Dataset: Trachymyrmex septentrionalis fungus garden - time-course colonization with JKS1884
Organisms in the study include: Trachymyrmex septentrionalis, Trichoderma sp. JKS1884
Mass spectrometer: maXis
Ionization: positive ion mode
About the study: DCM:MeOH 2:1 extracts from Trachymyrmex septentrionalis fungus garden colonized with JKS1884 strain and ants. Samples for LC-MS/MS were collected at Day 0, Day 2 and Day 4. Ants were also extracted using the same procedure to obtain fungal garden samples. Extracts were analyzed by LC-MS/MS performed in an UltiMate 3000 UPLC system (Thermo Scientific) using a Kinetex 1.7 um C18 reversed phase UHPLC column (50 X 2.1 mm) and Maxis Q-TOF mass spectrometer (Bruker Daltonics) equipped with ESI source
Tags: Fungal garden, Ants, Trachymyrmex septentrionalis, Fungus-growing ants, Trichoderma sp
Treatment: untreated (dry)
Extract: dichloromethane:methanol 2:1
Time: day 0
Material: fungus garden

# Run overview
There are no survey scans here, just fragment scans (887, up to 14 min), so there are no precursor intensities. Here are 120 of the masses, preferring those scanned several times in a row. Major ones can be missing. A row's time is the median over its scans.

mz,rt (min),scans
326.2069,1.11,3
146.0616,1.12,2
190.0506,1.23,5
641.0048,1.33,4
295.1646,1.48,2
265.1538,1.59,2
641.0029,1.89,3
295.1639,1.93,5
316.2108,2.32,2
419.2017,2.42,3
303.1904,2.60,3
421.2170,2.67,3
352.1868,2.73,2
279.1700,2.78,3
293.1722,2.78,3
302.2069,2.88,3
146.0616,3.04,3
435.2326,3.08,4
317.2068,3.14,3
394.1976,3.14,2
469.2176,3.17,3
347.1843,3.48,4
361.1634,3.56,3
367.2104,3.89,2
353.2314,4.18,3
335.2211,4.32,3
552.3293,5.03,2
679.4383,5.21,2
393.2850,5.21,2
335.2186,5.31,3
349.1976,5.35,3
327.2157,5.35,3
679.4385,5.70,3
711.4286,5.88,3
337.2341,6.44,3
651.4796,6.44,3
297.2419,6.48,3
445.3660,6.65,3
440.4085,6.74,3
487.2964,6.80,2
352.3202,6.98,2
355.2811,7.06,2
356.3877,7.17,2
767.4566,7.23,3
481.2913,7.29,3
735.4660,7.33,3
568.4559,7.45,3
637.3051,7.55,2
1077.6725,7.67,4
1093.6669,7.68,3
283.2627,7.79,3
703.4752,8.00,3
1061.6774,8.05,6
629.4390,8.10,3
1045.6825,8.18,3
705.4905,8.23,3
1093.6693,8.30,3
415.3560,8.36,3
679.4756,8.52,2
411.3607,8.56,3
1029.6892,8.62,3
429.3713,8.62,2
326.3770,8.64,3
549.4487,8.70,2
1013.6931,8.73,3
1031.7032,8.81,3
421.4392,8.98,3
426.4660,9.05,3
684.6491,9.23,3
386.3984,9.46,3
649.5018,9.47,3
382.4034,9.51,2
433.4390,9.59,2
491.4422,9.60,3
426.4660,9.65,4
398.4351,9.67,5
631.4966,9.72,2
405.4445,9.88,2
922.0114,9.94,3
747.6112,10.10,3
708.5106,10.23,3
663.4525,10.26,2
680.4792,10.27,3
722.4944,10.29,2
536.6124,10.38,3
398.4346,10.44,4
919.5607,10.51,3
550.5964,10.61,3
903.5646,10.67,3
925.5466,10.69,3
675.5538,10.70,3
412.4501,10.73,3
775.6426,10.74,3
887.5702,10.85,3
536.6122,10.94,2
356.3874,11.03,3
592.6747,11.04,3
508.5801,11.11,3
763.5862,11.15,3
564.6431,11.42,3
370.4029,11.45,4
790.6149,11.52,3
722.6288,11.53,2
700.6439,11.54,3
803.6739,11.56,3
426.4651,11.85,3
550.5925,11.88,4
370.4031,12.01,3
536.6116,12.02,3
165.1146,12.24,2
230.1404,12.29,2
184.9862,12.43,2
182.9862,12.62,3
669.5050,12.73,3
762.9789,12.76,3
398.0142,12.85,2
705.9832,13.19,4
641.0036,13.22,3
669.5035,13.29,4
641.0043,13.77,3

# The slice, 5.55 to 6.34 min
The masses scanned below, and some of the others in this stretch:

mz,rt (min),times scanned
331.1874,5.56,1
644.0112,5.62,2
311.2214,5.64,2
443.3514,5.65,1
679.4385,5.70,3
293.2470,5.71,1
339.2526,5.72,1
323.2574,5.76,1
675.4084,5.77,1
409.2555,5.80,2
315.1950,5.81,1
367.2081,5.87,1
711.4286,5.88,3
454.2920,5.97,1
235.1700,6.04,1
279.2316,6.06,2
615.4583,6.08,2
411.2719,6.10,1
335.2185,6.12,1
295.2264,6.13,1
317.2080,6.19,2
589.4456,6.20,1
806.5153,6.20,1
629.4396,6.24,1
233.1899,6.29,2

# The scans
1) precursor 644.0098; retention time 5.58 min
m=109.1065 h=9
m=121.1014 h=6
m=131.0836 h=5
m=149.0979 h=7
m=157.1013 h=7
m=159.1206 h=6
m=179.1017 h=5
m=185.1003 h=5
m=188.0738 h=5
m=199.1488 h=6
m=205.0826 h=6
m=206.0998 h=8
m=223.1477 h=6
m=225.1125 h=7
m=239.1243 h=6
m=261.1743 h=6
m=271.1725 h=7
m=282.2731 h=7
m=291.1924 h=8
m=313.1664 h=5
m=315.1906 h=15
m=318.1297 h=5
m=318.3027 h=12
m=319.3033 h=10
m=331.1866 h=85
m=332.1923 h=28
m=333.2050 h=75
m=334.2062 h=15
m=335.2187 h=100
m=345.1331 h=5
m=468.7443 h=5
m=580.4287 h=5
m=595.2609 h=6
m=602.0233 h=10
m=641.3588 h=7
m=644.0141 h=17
By mass alone: 157.1013 C12H13+, 149.0979 C10H13O+, 121.1014 C9H13+. No formula scored well. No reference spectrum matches.

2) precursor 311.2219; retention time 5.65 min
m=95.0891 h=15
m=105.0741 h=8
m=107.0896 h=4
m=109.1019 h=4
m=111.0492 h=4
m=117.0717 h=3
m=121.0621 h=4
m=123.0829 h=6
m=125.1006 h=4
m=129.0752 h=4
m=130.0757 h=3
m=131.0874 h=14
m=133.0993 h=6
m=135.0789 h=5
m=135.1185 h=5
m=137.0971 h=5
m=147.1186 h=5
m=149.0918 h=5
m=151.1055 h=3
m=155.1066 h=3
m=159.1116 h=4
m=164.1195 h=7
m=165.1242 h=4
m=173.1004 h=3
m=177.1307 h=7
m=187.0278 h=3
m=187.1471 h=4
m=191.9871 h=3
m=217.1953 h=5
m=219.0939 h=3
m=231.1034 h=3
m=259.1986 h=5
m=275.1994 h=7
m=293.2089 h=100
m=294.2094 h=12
Likely formula C18H30O4 ([M+H]+, ion C18H31O4+).

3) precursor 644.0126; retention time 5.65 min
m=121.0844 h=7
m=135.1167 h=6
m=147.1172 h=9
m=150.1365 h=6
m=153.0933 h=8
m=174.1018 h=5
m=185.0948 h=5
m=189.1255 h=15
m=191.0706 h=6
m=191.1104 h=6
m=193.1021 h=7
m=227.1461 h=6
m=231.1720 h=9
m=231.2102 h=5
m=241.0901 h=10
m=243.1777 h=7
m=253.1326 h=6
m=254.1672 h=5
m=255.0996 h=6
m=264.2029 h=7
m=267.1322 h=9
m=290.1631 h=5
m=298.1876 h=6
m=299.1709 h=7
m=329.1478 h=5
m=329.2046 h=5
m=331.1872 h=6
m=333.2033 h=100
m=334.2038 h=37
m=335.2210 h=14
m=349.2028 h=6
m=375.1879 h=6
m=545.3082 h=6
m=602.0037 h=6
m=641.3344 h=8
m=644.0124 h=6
By mass alone: 147.1172 C11H15+. No formula scored well. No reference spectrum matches.

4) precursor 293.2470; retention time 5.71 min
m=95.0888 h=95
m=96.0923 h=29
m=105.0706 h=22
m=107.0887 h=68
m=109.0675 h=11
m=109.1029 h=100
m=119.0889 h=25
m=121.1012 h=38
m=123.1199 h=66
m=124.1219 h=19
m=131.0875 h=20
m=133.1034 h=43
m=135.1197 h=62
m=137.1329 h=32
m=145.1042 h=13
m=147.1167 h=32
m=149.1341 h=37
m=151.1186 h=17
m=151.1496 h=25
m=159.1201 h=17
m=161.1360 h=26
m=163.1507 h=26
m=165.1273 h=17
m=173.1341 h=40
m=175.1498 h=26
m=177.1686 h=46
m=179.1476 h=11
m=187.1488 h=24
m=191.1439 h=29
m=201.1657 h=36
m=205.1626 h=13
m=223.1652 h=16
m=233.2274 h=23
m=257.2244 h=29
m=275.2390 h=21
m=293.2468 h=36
The ion is C19H33O2+. A better scan would help confirm this. Some main peaks are unassigned, so the spectrum may be mixed.

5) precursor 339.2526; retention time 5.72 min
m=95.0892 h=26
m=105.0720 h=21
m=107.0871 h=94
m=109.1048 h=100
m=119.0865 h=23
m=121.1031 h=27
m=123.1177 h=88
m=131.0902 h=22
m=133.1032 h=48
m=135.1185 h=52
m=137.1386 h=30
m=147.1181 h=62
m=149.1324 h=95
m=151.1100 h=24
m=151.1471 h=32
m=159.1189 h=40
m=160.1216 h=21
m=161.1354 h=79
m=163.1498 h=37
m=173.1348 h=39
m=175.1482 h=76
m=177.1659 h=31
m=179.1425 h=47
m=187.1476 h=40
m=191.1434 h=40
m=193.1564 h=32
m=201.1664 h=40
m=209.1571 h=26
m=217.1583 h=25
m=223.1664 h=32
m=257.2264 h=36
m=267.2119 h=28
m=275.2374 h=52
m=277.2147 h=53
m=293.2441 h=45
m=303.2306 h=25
Likely formula C20H34O4 ([M+H]+, ion C20H35O4+).

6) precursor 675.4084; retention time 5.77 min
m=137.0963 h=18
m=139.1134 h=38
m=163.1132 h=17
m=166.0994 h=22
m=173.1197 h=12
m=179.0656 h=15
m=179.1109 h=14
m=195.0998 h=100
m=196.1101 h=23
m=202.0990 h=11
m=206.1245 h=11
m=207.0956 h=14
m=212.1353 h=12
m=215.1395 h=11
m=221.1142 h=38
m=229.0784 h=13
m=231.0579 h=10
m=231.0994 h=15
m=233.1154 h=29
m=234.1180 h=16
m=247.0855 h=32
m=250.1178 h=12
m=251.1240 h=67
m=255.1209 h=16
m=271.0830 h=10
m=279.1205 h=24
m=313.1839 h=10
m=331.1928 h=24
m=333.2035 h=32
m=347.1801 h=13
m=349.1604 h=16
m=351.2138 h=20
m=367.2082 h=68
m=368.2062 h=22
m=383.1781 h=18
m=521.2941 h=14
By mass alone: 163.1132 C11H15O+, 139.1134 C9H15O+. No formula scored well. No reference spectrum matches.

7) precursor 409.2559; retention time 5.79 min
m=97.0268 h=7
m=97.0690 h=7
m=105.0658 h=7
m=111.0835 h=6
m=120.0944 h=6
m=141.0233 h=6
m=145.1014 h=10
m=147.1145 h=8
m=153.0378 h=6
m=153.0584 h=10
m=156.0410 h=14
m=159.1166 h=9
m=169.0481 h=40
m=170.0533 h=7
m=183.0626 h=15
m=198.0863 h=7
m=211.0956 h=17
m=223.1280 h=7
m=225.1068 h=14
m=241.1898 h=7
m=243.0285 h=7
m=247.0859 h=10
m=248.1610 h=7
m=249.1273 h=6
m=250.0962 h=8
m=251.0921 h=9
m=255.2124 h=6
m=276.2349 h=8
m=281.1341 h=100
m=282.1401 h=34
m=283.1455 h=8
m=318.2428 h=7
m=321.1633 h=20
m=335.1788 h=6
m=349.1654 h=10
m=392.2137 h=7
By mass alone: 145.1014 C11H13+, 105.0658 C3H9N2O2+. No formula scored well. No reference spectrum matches.

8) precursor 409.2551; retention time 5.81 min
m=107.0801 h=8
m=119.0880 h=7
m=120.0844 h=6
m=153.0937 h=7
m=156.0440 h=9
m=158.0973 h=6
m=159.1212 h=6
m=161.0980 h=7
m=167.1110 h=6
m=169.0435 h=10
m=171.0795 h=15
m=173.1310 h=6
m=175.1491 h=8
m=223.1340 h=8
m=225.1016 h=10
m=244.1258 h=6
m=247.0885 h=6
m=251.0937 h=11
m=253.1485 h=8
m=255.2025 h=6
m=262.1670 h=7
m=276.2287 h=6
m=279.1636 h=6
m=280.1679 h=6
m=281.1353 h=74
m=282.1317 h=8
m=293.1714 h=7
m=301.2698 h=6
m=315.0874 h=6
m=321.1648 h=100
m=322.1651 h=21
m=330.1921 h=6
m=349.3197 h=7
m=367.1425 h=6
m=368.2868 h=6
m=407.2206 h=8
By mass alone: 158.0973 C11H12N+. No formula scored well. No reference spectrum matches.

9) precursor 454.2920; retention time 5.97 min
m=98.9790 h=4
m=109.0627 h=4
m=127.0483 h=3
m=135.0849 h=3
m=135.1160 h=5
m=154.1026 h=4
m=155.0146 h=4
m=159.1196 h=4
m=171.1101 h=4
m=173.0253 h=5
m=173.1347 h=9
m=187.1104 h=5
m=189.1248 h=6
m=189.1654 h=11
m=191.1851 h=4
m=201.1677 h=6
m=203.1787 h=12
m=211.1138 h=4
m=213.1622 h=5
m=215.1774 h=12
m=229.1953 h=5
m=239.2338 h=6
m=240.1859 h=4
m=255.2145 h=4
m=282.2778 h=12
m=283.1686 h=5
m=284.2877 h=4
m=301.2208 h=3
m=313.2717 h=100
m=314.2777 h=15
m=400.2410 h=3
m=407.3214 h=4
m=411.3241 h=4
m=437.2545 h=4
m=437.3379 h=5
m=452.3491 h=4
The ion is C21H45NO7P+.

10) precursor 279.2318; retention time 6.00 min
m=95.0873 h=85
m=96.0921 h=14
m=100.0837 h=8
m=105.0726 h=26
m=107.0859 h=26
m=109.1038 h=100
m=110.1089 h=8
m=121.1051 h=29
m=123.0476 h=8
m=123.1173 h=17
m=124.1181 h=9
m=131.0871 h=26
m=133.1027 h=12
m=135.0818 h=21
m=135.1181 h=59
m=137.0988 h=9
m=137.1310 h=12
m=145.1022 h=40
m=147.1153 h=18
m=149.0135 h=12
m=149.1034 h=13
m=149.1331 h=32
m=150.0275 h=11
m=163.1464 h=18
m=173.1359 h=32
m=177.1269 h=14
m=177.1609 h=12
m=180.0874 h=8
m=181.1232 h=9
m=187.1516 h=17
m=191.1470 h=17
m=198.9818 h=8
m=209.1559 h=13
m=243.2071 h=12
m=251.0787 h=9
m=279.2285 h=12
The ion is C18H31O2+. A better scan would help confirm this. Some main peaks are unassigned, so the spectrum may be mixed.

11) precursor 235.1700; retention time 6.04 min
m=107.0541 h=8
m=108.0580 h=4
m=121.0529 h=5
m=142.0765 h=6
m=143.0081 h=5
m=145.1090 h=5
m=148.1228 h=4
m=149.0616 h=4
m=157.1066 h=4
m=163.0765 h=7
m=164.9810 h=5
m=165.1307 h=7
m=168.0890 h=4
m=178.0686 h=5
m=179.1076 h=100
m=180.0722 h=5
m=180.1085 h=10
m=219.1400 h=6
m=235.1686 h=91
Formula candidates: C15H23O2+, score 0.39. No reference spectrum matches.

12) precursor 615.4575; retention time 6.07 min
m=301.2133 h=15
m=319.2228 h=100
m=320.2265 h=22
Formula candidates: C33H63N2O8+, score 0.11. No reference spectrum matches.

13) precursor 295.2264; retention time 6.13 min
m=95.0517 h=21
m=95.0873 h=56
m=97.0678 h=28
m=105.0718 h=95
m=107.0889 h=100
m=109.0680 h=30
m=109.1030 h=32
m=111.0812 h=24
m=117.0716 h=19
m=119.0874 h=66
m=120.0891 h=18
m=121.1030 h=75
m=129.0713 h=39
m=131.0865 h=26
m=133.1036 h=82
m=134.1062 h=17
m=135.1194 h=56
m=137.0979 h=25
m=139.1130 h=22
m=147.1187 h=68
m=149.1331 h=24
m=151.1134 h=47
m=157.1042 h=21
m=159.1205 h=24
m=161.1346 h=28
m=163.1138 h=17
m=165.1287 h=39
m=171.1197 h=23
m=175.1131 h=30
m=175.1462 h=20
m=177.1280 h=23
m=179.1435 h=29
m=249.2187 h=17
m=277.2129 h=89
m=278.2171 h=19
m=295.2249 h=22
The ion is C18H31O3+. A better scan would help confirm this. Some main peaks are unassigned, so the spectrum may be mixed.

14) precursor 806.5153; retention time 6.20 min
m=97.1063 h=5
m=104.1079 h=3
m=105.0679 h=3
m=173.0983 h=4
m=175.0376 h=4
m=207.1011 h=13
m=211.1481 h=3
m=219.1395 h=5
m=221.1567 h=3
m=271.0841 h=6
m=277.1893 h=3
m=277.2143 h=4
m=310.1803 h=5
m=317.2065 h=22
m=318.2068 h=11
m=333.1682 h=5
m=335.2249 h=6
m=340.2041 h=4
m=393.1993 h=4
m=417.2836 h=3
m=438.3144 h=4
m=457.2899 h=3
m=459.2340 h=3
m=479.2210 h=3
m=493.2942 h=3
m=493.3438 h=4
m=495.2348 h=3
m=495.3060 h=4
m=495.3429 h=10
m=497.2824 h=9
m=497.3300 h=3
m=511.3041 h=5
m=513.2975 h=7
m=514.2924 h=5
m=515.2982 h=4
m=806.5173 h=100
By mass alone: 104.1079 C5H14NO+. No formula scored well. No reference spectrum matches.

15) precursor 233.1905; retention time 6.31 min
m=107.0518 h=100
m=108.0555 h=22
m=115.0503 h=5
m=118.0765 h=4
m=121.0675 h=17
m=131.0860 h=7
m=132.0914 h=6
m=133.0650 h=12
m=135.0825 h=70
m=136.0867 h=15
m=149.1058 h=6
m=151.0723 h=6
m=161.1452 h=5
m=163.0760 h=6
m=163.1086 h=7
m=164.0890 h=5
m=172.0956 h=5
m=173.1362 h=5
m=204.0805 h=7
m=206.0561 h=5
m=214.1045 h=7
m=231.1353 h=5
Ion formula probably C16H25O+. This spectrum alone may not be enough to confirm it. Some main peaks are unassigned, so the spectrum may be mixed.

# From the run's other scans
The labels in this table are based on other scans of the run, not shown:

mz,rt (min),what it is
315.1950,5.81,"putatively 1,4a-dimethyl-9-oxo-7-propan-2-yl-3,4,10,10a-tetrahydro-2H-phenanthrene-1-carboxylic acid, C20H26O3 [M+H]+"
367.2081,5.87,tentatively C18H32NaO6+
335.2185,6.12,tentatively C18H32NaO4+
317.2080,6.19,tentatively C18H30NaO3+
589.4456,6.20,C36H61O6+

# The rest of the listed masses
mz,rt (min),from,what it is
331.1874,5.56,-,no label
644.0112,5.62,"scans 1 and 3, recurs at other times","no label (perhaps background, or a peak's tail)"
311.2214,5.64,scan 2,probably C18H30O4 [M+H]+
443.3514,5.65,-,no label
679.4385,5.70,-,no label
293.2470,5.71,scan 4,probably C19H33O2+ (the spectrum may be mixed)
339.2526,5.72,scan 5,probably C20H34O4 [M+H]+
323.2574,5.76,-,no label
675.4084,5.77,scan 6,no label
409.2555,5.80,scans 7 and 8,no label
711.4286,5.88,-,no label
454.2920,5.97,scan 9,probably C21H45NO7P+
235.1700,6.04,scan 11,no label
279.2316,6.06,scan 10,probably C18H31O2+ (the spectrum may be mixed)
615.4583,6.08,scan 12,no label
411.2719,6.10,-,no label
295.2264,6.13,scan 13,probably C18H31O3+ (the spectrum may be mixed)
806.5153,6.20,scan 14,no label
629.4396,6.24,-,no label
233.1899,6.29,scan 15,tentatively C16H25O+ (the spectrum may be mixed)